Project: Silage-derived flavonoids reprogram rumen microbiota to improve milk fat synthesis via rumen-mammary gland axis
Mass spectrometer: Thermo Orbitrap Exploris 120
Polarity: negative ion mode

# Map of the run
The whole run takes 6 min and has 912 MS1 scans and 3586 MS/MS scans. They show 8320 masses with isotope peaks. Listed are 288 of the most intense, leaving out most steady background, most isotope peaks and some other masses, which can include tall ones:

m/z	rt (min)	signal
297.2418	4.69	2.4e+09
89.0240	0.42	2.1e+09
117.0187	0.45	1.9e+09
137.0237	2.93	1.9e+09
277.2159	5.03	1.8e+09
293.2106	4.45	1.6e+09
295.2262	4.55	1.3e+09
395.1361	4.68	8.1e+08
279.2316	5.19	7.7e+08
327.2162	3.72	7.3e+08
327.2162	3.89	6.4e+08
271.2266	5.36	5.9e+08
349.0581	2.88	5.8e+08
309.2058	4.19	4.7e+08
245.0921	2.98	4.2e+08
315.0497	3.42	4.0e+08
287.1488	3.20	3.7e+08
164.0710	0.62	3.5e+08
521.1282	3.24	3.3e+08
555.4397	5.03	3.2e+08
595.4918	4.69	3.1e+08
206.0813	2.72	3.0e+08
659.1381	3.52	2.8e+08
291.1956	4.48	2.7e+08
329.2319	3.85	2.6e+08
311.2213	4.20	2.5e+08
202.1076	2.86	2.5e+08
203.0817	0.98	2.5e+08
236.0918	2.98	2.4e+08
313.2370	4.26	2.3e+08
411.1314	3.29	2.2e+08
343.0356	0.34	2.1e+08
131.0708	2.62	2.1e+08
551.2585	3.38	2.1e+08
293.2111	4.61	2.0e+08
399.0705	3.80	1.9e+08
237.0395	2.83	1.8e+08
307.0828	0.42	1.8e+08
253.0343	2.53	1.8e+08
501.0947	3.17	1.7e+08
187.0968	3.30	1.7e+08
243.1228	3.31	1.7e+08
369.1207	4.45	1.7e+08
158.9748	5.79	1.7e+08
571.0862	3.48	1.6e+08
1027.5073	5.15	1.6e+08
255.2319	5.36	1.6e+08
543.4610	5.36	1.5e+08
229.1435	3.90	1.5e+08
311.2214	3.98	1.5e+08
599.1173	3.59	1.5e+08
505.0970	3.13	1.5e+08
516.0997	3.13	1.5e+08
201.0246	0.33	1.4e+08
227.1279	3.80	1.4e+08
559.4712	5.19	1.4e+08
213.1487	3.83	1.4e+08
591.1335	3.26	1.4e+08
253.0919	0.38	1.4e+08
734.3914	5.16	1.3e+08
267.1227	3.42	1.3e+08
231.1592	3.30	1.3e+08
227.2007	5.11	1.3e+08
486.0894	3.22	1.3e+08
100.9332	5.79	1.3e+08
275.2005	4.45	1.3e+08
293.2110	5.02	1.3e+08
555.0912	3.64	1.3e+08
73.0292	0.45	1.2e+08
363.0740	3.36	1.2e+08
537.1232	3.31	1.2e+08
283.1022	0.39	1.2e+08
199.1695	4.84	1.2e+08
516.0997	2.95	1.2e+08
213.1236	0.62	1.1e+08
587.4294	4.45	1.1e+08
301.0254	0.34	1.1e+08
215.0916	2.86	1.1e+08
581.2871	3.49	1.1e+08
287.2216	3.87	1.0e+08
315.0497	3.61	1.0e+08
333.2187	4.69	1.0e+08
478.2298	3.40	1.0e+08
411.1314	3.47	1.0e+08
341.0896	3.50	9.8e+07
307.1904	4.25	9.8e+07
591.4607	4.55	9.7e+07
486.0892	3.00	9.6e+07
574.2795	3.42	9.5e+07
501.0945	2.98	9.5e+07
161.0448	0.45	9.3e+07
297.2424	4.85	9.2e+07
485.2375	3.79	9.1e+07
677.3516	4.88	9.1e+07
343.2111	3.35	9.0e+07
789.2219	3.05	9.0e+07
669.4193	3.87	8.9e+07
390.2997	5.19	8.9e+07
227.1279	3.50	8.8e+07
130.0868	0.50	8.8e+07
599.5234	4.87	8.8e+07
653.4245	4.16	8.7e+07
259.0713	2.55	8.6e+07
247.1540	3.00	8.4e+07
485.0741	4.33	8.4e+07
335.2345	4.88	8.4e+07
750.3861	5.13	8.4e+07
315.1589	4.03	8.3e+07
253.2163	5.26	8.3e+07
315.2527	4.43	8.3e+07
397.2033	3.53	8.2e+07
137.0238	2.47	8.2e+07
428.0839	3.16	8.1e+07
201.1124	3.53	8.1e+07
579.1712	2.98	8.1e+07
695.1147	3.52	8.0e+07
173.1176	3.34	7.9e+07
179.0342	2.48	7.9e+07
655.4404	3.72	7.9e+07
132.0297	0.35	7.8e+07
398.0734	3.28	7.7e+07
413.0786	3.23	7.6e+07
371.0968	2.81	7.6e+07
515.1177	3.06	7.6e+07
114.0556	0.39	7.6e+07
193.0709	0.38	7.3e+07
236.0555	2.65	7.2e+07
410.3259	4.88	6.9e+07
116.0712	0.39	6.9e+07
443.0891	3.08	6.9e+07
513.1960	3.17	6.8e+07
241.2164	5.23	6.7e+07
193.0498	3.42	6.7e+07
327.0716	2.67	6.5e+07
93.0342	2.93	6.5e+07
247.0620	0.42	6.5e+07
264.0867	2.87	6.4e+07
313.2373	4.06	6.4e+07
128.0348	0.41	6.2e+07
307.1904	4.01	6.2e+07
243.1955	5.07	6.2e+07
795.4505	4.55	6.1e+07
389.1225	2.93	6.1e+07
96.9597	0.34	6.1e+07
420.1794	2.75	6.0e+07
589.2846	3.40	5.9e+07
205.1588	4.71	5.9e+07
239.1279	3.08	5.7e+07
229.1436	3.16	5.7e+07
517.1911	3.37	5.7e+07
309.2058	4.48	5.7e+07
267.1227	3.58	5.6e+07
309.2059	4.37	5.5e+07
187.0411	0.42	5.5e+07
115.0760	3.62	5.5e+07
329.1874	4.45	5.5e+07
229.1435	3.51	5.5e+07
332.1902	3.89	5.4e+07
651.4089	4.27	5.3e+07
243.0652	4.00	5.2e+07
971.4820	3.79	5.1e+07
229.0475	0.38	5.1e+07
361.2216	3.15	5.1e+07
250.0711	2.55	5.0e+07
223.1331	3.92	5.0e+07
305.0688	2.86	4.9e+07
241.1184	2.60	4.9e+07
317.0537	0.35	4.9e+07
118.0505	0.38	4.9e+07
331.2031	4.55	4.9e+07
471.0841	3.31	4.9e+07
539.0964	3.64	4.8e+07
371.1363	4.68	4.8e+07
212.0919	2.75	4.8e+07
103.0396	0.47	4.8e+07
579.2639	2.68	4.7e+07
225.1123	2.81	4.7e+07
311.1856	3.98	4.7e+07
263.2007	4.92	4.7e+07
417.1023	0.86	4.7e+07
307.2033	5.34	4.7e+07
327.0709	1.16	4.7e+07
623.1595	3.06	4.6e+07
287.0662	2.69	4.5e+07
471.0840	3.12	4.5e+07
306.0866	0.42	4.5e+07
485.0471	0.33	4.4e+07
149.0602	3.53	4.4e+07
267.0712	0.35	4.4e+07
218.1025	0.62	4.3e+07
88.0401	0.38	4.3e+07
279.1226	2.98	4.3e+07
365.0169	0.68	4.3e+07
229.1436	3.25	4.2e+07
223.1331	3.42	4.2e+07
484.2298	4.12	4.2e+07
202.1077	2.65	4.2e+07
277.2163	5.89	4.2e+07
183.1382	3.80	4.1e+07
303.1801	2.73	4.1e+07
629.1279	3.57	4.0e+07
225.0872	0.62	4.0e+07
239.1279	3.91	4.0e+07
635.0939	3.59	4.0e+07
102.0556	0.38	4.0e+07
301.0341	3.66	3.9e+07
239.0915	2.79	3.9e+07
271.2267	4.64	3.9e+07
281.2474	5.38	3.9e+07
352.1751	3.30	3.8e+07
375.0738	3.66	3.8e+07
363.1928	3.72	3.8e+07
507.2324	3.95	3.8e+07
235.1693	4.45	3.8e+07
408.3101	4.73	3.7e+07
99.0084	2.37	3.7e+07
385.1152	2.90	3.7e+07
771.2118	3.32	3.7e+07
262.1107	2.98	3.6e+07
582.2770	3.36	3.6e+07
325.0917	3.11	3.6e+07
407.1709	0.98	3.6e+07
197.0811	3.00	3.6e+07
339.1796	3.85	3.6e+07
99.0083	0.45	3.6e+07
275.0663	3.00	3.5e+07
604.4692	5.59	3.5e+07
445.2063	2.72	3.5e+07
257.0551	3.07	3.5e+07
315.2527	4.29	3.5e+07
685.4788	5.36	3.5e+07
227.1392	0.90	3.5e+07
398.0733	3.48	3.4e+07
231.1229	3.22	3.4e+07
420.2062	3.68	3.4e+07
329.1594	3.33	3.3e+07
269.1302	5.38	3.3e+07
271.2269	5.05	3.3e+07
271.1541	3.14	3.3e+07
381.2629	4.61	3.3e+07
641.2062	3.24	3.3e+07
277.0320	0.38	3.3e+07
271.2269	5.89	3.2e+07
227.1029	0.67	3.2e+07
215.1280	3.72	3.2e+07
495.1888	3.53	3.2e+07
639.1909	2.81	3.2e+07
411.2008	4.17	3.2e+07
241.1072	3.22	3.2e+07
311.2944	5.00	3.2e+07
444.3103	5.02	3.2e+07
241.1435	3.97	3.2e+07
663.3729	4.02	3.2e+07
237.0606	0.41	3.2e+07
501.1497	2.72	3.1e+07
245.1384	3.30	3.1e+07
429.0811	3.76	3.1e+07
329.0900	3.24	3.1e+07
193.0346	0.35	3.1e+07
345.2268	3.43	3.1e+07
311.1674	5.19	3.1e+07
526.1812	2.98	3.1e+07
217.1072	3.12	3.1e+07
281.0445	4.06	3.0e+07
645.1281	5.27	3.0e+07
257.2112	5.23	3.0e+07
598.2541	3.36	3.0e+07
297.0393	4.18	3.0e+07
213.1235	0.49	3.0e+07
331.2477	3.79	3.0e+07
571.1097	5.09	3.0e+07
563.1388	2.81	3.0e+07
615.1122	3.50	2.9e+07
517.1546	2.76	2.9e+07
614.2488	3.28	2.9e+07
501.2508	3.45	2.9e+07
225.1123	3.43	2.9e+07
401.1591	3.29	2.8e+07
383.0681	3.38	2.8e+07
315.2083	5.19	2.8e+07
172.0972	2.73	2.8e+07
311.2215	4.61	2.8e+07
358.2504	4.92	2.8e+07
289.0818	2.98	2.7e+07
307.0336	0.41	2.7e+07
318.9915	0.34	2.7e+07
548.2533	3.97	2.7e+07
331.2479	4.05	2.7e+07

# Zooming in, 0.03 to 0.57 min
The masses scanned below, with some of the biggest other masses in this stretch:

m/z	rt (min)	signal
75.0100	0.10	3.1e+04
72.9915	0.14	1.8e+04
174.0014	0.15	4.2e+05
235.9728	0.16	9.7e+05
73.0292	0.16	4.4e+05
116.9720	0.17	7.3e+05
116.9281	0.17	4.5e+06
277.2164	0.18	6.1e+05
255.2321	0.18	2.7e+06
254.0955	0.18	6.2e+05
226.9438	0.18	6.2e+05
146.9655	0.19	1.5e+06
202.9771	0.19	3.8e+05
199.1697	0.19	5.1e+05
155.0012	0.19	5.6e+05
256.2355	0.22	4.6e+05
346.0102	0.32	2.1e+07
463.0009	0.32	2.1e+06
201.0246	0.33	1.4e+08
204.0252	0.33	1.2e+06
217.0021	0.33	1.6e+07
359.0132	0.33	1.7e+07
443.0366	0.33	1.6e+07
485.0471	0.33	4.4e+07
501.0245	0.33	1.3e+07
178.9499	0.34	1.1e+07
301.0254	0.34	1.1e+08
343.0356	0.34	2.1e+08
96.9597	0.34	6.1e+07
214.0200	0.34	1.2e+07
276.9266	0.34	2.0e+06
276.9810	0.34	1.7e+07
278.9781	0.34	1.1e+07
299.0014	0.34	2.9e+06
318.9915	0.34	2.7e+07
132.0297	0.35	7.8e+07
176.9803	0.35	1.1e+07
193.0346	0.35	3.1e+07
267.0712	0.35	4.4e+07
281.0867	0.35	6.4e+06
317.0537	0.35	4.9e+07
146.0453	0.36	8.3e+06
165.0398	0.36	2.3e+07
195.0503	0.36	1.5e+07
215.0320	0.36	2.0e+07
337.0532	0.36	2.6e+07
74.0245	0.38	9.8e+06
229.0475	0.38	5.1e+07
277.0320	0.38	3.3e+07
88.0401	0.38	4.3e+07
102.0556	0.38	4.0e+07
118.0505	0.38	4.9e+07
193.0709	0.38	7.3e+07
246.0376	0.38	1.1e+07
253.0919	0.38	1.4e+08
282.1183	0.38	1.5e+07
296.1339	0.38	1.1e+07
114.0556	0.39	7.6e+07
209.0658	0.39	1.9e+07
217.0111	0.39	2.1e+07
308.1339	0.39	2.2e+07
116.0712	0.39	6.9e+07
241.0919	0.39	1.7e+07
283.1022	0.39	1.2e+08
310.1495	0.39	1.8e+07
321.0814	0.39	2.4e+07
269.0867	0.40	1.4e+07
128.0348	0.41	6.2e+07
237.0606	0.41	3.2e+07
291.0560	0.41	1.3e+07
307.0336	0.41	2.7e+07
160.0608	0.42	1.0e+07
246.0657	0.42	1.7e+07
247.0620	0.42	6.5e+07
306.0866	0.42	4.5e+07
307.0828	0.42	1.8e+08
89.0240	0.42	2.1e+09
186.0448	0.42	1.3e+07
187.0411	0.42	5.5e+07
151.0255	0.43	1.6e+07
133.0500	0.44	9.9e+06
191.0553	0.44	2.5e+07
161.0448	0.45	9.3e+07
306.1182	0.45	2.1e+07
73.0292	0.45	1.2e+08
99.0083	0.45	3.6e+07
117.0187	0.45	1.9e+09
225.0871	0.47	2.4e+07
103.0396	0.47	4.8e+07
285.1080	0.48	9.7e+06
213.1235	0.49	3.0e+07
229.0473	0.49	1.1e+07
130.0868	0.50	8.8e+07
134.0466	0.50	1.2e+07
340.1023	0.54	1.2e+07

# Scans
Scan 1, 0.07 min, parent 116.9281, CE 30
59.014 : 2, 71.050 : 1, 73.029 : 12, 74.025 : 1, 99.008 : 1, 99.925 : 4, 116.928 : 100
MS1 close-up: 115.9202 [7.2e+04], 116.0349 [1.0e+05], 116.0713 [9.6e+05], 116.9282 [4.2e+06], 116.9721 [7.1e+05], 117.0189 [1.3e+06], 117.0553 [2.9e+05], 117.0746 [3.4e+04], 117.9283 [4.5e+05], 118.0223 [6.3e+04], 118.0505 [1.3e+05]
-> Not annotated.

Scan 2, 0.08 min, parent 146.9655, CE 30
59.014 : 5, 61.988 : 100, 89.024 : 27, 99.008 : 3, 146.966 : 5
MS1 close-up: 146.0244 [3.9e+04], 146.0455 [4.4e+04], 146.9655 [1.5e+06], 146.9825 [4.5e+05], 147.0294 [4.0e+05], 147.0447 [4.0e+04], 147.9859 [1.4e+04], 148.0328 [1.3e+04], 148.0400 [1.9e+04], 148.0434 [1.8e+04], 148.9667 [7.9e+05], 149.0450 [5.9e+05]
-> Not annotated.

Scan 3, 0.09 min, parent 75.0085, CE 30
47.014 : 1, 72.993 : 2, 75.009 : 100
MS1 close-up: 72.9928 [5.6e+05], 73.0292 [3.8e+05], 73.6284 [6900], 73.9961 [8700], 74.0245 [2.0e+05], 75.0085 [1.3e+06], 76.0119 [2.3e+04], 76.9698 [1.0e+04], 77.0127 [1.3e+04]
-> Composition C2H3O3-; not identified further. A better scan would help confirm this.

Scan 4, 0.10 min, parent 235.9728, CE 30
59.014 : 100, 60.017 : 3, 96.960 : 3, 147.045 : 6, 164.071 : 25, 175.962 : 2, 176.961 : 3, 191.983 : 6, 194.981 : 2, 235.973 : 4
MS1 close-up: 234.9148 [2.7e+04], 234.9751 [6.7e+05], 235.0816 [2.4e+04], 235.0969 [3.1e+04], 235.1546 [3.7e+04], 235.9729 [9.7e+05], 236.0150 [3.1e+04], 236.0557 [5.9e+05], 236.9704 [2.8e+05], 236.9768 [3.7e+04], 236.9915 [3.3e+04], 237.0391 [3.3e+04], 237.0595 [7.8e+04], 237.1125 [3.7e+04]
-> Reads as salt cluster ion (C4H8NO6PK-).

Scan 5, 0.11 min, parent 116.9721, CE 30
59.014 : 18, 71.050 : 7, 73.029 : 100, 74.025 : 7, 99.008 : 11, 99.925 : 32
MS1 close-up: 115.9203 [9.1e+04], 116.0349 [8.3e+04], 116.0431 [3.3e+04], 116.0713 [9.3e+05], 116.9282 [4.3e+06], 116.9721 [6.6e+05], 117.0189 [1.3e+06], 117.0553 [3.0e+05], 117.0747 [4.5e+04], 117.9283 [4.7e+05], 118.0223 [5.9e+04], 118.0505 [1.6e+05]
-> Unassigned. The spectrum may be mixed.

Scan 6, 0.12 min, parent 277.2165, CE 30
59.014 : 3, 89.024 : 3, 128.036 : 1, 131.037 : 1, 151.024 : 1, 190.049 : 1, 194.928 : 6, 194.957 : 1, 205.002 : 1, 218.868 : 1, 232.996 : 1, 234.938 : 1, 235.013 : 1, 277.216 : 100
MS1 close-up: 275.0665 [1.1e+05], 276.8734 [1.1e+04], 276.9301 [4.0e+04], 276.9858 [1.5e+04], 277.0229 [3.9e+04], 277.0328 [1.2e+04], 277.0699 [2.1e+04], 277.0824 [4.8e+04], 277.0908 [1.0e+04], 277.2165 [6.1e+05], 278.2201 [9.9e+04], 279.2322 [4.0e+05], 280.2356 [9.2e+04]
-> Tentative composition C18H29O2-.

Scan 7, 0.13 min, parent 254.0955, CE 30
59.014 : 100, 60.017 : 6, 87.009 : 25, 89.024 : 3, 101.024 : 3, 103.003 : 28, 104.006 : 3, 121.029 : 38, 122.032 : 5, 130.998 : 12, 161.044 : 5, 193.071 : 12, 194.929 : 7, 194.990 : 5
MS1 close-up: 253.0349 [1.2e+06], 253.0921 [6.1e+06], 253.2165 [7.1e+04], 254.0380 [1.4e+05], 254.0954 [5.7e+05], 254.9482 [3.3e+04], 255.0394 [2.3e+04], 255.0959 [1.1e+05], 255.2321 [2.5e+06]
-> Composition C9H17O8-; not identified further. The selected precursor is its M+1 isotope peak.

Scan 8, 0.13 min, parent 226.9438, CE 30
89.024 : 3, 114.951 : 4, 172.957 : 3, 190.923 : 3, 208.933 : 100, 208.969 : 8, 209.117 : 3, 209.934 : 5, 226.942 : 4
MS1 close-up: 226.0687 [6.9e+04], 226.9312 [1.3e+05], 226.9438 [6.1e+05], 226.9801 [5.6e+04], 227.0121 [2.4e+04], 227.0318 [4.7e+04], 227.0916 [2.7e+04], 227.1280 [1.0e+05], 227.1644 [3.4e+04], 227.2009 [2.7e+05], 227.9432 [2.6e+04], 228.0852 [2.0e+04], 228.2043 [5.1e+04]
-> Likely inorganic or metal-containing ion. The spectrum may be mixed.

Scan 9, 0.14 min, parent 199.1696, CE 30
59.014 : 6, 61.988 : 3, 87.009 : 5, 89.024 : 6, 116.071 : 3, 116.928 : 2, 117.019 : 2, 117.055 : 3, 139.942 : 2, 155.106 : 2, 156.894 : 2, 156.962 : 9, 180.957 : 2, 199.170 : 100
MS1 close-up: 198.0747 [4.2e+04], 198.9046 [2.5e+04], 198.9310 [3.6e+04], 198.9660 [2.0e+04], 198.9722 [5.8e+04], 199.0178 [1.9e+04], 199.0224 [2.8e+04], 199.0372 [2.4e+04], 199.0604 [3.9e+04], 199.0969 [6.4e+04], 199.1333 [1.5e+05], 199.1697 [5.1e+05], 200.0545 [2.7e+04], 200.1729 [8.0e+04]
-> Composition C12H23O2-; not identified further.

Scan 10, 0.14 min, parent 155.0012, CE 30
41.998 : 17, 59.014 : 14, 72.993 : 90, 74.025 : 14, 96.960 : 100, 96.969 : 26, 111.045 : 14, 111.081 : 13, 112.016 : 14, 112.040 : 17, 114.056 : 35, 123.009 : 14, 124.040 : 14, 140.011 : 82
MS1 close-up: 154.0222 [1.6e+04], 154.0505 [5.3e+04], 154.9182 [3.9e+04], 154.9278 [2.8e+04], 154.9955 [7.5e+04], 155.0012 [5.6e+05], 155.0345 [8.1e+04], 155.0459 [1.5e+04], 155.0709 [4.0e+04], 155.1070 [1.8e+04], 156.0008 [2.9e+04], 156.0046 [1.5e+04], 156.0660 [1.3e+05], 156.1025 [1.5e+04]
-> Low-mass fragments fit 59.014 C2H3O2-.

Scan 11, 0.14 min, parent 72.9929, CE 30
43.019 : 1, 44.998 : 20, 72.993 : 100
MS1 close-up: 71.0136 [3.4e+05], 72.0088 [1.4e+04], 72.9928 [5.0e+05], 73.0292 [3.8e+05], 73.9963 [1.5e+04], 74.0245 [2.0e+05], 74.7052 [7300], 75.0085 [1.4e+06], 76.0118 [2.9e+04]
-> [M-H]- of C2H2O3; best candidate, uncertain: glyoxylate, O=CC(=O)O.
Peaks: 44.998 = CHO2- | 72.993 = precursor
Possible structures for C2H2O3 [M-H]- (probability): glyoxylate, O=CC(=O)O, p=64% | 2,4-dioxabicyclo[1.1.0]butan-1-ol, OC12OC1O2, p=5% | 3-hydroxyoxiran-2-one, O=C1OC1O, p=5% | not listed, p=26%

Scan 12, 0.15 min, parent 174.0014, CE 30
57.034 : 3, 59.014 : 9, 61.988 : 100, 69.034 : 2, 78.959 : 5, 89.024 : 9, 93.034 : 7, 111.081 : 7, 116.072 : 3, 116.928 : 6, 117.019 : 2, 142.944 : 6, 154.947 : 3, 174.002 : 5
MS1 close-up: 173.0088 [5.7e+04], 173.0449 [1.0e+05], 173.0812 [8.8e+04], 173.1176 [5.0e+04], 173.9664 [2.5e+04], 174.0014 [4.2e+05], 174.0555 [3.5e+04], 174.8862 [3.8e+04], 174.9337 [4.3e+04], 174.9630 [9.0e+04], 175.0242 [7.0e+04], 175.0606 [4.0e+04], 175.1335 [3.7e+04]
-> No annotation.

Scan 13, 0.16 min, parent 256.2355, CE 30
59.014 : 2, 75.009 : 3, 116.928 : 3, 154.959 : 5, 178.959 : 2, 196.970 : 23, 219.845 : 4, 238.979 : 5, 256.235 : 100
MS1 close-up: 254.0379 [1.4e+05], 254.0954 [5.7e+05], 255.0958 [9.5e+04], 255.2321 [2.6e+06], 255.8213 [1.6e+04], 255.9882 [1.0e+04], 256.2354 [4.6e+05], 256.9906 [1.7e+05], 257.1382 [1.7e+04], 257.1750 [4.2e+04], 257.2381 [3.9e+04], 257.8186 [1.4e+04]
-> Composition C16H31O2-; not identified further. The selected precursor is its M+1 isotope peak.

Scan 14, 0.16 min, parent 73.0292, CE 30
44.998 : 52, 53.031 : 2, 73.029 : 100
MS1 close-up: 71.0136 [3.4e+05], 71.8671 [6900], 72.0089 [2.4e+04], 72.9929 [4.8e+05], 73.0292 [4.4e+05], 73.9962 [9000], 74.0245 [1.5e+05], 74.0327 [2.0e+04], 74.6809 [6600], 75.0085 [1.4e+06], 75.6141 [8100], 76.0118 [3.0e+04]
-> Composition C3H5O2-; not identified further. A better scan would help confirm this. The spectrum may be mixed.
Peaks: 44.998 = CHO2- | 73.029 = precursor
Possible structures (probability): propionate, CCC(=O)O as [M-H]-, p=31% | Hydroxyacetone, CC(=O)CO as [M-H]-, p=3% | Glycerol, OCC(O)CO as [M-H-H2O]-, p=3% | not listed, p=63%

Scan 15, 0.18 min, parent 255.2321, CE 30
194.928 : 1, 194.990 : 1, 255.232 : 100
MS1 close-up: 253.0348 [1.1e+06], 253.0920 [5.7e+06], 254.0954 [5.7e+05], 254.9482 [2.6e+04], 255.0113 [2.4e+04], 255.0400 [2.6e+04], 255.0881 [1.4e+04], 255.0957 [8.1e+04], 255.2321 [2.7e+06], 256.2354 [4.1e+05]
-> Tentative composition C16H31O2-. A better scan would help confirm this.

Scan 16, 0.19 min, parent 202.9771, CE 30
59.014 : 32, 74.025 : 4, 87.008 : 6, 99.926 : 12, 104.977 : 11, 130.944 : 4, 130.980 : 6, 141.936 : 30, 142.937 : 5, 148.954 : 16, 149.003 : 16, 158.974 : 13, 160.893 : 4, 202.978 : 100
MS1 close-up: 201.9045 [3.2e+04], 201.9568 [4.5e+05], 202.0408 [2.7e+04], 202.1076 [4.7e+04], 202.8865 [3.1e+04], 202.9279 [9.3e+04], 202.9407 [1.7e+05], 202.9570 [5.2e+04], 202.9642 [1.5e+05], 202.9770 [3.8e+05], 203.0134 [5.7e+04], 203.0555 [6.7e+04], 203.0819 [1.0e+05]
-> Low-mass fragments fit 87.008 C3H3O3-. The spectrum may be mixed.

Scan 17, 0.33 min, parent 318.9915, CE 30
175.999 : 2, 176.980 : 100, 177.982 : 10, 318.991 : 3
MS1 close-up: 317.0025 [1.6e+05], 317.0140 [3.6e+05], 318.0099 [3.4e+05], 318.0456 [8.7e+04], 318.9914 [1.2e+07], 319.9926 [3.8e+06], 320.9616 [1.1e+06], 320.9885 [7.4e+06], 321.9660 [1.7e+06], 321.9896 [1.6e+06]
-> Likely inorganic or metal-containing ion.

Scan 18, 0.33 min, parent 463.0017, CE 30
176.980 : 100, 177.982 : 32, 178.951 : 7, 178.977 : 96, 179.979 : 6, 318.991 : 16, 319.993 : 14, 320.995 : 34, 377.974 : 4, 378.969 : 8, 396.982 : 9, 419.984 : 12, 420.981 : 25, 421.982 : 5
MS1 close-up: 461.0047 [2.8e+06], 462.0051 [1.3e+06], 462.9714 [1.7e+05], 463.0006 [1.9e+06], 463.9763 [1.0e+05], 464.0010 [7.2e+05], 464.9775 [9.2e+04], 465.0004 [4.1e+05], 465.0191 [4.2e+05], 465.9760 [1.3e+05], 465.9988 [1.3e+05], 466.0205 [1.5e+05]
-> Likely inorganic or metal-containing ion.

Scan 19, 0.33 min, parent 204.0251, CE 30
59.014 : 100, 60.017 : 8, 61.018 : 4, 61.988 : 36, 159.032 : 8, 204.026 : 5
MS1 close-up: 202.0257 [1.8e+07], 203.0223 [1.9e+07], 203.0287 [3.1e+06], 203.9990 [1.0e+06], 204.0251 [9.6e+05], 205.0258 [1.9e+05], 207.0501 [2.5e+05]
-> Not annotated. The spectrum may be mixed.

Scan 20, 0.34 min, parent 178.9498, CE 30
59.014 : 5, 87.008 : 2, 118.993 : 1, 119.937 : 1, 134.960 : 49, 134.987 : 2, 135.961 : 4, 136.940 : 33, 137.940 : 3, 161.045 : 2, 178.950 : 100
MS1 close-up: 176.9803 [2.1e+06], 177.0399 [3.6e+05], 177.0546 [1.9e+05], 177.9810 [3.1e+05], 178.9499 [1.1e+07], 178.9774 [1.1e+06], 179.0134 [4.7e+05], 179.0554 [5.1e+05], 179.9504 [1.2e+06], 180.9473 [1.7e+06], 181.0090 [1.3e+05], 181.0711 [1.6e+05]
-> Likely inorganic or metal-containing ion.

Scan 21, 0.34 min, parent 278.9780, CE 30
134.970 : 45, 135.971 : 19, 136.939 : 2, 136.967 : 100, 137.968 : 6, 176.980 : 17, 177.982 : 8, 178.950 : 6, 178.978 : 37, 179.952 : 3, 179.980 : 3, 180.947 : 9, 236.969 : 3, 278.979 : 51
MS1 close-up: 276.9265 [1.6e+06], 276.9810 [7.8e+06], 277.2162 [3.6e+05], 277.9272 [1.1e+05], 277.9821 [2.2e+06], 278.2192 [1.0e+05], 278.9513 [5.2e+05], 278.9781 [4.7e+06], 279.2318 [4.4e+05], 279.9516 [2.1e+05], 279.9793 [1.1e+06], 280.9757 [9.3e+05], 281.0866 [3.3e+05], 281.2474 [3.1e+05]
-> Likely inorganic or metal-containing ion.

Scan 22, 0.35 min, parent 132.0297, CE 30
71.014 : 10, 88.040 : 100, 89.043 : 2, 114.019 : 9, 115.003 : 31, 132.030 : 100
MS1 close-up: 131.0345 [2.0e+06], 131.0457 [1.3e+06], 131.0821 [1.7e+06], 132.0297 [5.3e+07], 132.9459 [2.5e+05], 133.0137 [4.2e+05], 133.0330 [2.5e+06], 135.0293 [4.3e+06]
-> Aspartic acid, NC(CC(=O)O)C(=O)O; C4H7NO4, [M-H]-. No standard was run. Likely class: Carboxylic acids and derivatives.
Peaks: 71.014 = C3H3O2- | 88.040 = C3H6NO2- | 114.019 = C4H4NO3- | 115.003 = C4H3O4- | 132.030 = precursor
Possible structures for C4H7NO4 [M-H]- (probability): Aspartic acid, NC(CC(=O)O)C(=O)O, p=97% | not listed, p=3%

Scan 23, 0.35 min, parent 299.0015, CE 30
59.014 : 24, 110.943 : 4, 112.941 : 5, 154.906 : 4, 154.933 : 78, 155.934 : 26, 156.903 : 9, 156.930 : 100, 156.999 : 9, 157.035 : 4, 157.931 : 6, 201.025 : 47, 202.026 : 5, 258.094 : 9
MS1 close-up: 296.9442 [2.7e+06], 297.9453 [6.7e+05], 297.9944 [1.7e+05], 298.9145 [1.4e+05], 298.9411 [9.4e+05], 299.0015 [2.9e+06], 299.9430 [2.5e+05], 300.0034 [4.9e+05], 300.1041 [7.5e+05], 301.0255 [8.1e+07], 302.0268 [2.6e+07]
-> Neutral losses: H3PO4 to 201.025. Low-mass fragments fit 59.014 C2H3O2-.

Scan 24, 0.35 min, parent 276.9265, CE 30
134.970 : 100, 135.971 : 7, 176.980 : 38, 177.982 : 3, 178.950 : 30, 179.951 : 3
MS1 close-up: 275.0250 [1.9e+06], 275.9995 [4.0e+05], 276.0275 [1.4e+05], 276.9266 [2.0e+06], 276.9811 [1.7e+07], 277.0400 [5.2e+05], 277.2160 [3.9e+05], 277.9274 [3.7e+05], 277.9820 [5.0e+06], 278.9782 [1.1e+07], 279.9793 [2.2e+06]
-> Likely inorganic or metal-containing ion. The spectrum may be mixed.

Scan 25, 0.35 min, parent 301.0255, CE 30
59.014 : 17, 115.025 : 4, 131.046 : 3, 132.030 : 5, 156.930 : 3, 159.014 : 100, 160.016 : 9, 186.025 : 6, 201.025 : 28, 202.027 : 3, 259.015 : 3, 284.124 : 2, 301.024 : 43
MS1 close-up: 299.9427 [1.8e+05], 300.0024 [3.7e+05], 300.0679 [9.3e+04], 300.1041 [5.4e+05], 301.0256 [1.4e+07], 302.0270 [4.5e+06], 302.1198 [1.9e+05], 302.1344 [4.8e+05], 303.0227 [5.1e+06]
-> Low-mass fragments fit 59.014 C2H3O2-.

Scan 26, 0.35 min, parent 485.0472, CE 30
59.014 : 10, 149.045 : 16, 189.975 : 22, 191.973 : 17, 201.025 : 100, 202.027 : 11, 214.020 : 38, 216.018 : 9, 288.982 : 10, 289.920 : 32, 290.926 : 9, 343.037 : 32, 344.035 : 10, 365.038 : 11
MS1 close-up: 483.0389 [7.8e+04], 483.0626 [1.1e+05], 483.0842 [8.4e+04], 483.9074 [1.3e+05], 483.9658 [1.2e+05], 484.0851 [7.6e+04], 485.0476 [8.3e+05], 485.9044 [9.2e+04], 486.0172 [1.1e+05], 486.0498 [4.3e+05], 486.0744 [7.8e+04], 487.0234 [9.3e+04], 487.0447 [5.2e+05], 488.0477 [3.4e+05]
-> Low-mass fragments fit 149.045 C5H9O5-, 59.014 C2H3O2-.

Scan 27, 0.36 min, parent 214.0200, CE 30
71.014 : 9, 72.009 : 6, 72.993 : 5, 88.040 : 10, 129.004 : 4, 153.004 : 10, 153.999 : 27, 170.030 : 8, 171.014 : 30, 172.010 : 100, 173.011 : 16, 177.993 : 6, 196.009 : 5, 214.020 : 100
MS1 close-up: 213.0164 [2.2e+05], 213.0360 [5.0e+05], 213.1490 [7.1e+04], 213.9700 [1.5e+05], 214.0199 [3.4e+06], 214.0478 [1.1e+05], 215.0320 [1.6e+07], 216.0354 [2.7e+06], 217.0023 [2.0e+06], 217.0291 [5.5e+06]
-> Neutral losses: C2H2O to 172.010, HNCO to 171.014, C2H4O2 to 153.999.

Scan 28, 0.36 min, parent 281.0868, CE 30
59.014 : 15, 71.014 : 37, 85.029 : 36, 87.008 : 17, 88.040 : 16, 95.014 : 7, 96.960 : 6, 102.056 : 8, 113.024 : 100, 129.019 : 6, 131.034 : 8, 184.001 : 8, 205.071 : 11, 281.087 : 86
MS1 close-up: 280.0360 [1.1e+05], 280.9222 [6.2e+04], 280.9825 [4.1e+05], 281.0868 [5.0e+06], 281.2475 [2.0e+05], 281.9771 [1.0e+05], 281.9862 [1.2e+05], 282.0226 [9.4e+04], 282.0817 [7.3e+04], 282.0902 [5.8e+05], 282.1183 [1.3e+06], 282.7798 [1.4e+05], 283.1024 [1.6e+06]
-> Likely formula C10H18O9 ([M-H]-, ion C10H17O9-).
Peaks: 59.014 = C2H3O2- | 71.014 = C3H3O2- | 85.029 = C4H5O2- | 87.008 = C3H3O3- | 95.014 = C5H3O2- | 113.024 = C5H5O3- | 129.019 = C5H5O4- | 131.034 = C5H7O4- | 205.071 = C8H13O6- | 281.087 = precursor

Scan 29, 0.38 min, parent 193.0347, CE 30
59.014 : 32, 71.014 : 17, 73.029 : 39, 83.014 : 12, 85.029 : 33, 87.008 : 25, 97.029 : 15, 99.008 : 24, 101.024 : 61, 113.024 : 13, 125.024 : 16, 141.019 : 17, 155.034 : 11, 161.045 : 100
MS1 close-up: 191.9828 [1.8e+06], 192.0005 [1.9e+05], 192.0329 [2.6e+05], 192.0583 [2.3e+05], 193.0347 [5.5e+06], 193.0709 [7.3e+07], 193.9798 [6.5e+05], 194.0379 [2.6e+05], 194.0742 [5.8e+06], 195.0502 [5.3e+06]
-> Composition C6H9O7-; not identified further. The spectrum may be mixed.
Peaks: 59.014 = C2H3O2- | 71.014 = C3H3O2- | 73.029 = C3H5O2- | 83.014 = C4H3O2- | 85.029 = C4H5O2- | 87.008 = C3H3O3- | 97.029 = C5H5O2- | 99.008 = C4H3O3- | 101.024 = C4H5O3- | 113.024 = C5H5O3-

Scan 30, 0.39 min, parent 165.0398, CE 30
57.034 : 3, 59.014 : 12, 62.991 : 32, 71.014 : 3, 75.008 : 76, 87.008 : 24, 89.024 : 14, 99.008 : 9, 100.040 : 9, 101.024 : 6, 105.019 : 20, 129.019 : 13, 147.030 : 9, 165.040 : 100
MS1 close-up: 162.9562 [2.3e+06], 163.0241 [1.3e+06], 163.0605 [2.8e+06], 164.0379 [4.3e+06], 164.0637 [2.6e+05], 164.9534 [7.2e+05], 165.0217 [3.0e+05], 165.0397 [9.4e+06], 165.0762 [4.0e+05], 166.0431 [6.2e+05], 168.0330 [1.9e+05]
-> Composition C5H9O6-; not identified further. Likely class: Organooxygen compounds.
Peaks: 59.014 = C2H3O2- | 71.014 = C3H3O2- | 75.008 = C2H3O3- | 87.008 = C3H3O3- | 89.024 = C3H5O3- | 99.008 = C4H3O3- | 101.024 = C4H5O3- | 105.019 = C3H5O4- | 129.019 = C5H5O4- | 147.030 = C5H7O5- | 165.040 = precursor

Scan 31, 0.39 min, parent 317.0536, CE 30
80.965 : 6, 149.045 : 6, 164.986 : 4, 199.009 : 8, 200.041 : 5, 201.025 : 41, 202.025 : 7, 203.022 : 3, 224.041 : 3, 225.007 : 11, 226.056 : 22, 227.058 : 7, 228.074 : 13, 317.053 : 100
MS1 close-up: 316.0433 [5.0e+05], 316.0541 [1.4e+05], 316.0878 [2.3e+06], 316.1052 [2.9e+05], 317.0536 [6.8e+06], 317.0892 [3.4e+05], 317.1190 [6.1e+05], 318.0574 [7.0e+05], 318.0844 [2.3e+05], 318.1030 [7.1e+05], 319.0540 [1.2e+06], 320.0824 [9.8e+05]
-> Likely formula C9H18O10S ([M-H]-, ion C9H17O10S-).
Peaks: 80.965 = HO3S- | 149.045 = C5H9O5- | 164.986 = C4H5O5S- | 203.022 = C4H11O7S- | 225.007 = C6H9O7S- | 317.053 = precursor
Possible structures for C9H18O10S [M-H]- (probability): O=S(=O)(O)CC1OC(OCC(O)CO)C(O)C(O)C1O, p=22% | O=S(=O)(O)CC1OC(OC(CO)CO)C(O)C(O)C1O, p=12% | not listed, p=66%

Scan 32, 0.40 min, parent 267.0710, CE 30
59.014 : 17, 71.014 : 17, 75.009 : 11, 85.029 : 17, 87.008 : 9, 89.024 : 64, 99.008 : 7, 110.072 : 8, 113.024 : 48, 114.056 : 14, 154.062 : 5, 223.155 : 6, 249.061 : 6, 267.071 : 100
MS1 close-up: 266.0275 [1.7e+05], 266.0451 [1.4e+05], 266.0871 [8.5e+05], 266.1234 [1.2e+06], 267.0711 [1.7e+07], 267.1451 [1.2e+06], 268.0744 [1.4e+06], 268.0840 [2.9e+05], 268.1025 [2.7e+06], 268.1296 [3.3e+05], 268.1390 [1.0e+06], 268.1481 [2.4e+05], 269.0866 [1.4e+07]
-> Composition C9H15O9-; not identified further.
Peaks: 59.014 = C2H3O2- | 71.014 = C3H3O2- | 75.009 = C2H3O3- | 85.029 = C4H5O2- | 87.008 = C3H3O3- | 89.024 = C3H5O3- | 99.008 = C4H3O3- | 113.024 = C5H5O3- | 249.061 = C9H13O8- | 267.071 = precursor

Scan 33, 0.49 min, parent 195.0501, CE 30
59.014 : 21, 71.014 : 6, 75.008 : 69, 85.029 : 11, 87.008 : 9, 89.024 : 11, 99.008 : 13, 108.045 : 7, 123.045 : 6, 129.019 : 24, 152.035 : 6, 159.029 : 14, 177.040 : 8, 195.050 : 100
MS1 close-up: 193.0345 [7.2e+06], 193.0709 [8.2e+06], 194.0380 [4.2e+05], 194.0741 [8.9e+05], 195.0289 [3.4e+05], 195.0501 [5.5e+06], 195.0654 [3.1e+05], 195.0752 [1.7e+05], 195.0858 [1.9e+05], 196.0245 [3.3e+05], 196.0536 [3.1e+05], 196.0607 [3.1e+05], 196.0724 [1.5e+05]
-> Composition C6H11O7-; not identified further. Likely class: Organooxygen compounds.
Peaks: 59.014 = C2H3O2- | 71.014 = C3H3O2- | 75.008 = C2H3O3- | 85.029 = C4H5O2- | 87.008 = C3H3O3- | 89.024 = C3H5O3- | 99.008 = C4H3O3- | 129.019 = C5H5O4- | 159.029 = C6H7O5- | 177.040 = C6H9O6- | 195.050 = precursor

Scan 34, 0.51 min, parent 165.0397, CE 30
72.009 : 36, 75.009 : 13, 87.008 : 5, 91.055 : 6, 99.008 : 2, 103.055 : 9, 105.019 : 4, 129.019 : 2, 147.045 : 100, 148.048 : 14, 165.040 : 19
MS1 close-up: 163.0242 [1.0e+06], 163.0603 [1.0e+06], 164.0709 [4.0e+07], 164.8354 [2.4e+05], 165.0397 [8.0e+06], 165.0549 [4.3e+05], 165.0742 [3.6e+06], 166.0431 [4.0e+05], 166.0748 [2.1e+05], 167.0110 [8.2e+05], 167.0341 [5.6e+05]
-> Composition C5H9O6-; not identified further. Much of the strong signal is not assigned to this ion.

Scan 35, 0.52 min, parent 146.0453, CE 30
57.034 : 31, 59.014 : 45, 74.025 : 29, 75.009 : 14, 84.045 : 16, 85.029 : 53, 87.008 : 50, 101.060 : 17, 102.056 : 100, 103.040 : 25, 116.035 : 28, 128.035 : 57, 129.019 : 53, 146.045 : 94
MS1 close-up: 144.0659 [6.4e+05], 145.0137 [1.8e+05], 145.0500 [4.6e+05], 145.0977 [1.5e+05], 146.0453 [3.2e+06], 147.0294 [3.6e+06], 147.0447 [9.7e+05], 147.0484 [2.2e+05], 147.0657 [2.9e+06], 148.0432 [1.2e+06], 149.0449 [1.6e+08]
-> Composition C5H8NO4-; not identified further. Likely class: Carboxylic acids and derivatives. May be an in-source fragment.
Peaks: 57.034 = C3H5O- | 59.014 = C2H3O2- | 74.025 = C2H4NO2- | 75.009 = C2H3O3- | 84.045 = C4H6NO- | 85.029 = C4H5O2- | 87.008 = C3H3O3- | 102.056 = C4H8NO2- | 103.040 = C4H7O3- | 116.035 = C4H6NO3- | 128.035 = C5H6NO3- | 129.019 = C5H5O4- | 146.045 = precursor

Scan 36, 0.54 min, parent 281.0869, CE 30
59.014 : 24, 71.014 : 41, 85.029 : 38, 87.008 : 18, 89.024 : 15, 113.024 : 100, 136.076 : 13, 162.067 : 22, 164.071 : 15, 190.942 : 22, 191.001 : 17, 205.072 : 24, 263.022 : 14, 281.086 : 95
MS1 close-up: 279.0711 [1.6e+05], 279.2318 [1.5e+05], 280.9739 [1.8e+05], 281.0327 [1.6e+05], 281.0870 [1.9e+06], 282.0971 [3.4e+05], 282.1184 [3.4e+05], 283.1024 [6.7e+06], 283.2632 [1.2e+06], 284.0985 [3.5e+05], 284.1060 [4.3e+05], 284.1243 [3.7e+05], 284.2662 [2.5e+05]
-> Composition C10H17O9-; not identified further.
Peaks: 59.014 = C2H3O2- | 71.014 = C3H3O2- | 85.029 = C4H5O2- | 87.008 = C3H3O3- | 89.024 = C3H5O3- | 113.024 = C5H5O3- | 205.072 = C8H13O6- | 281.086 = precursor

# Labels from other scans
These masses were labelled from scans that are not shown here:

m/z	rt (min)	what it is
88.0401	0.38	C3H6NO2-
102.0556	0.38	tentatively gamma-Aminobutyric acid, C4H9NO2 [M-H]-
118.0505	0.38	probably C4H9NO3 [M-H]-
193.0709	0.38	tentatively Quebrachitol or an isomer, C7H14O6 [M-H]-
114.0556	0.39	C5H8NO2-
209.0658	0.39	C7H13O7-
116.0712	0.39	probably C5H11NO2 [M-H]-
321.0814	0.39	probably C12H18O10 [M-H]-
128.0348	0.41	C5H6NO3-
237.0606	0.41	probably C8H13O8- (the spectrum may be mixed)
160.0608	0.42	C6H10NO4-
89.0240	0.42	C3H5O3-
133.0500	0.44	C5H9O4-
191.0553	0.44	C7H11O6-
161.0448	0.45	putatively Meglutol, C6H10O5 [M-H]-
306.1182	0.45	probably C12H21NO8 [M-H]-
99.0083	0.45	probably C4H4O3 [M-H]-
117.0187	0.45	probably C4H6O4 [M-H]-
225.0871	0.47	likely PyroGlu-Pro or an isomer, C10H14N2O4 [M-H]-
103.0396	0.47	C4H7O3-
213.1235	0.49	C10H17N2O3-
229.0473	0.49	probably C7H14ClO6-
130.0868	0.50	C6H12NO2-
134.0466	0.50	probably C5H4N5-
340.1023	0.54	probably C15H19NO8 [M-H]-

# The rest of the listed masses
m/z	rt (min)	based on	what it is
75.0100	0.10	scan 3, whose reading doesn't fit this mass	not assigned
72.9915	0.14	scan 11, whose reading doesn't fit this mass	not assigned
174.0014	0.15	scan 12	not assigned
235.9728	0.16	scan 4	probably a salt cluster ion
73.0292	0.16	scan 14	probably C3H5O2- (the spectrum may be mixed)
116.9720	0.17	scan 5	not assigned
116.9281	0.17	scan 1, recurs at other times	not assigned (perhaps background, or a peak's tail)
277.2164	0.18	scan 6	tentatively C18H29O2-
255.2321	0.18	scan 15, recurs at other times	tentatively C16H31O2- (perhaps background, or a peak's tail)
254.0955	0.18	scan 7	perhaps an isotope peak of C9H17O8-
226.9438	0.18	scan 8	probably an inorganic or metal-containing ion
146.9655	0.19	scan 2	not assigned
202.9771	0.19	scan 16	not assigned
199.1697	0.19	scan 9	probably C12H23O2-
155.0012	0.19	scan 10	not assigned
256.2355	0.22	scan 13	perhaps an isotope peak of C16H31O2-
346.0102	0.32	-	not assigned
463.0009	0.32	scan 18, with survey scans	probably an isotope peak of 461.0038
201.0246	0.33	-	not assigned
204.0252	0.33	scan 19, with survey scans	probably an isotope peak of 201.0246
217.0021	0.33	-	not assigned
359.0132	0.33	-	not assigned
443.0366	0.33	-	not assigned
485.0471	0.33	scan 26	not assigned
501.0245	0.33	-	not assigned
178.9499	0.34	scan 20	probably an inorganic or metal-containing ion
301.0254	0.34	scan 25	not assigned
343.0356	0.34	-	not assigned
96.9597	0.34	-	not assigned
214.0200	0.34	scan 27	not assigned
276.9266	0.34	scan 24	probably an inorganic or metal-containing ion
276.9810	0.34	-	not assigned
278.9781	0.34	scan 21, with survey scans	probably an isotope peak of 276.9810
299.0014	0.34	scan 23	not assigned
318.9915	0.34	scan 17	probably an inorganic or metal-containing ion
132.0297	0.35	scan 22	Aspartic acid, C4H7NO4 [M-H]-
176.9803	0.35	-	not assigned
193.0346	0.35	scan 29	C6H9O7- (the spectrum may be mixed)
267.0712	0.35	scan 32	C9H15O9-
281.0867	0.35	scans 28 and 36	probably C10H18O9 [M-H]-
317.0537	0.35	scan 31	probably C9H18O10S [M-H]-
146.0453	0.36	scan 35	C5H8NO4-
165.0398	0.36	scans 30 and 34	C5H9O6-
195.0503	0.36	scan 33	C6H11O7-
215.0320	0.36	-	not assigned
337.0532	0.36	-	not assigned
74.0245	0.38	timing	probably an in-source fragment of the molecule that gives 146.0453 (C5H8NO4-)
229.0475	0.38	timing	probably [M+Cl]- of the molecule that gives 193.0709 (tentatively Quebrachitol or an isomer)
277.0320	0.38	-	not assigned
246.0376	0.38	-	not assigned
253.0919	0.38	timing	probably [M+CH3COO]- of the molecule that gives 193.0709 (tentatively Quebrachitol or an isomer)
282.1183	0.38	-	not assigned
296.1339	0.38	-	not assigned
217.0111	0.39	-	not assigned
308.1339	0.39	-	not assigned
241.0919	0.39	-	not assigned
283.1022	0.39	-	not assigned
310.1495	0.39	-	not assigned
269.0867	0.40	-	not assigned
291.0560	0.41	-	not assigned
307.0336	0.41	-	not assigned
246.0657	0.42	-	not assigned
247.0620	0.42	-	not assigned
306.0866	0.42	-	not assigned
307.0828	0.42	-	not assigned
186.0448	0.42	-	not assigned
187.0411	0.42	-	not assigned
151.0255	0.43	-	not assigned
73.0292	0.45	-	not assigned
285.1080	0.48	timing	probably [M+CH3COO]- of the molecule that gives 225.0871 (likely PyroGlu-Pro or an isomer)

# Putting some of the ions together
- At 0.38 min, 3 masses probably come from one molecule, tentatively Quebrachitol or an isomer (C7H14O6): 193.0709 [M-H]-, 253.0919 [M+CH3COO]- and 229.0475 [M+Cl]-.
- At 0.47 min, 2 masses probably come from one molecule, likely PyroGlu-Pro or an isomer (C10H14N2O4): 225.0871 [M-H]- and 285.1080 [M+CH3COO]-.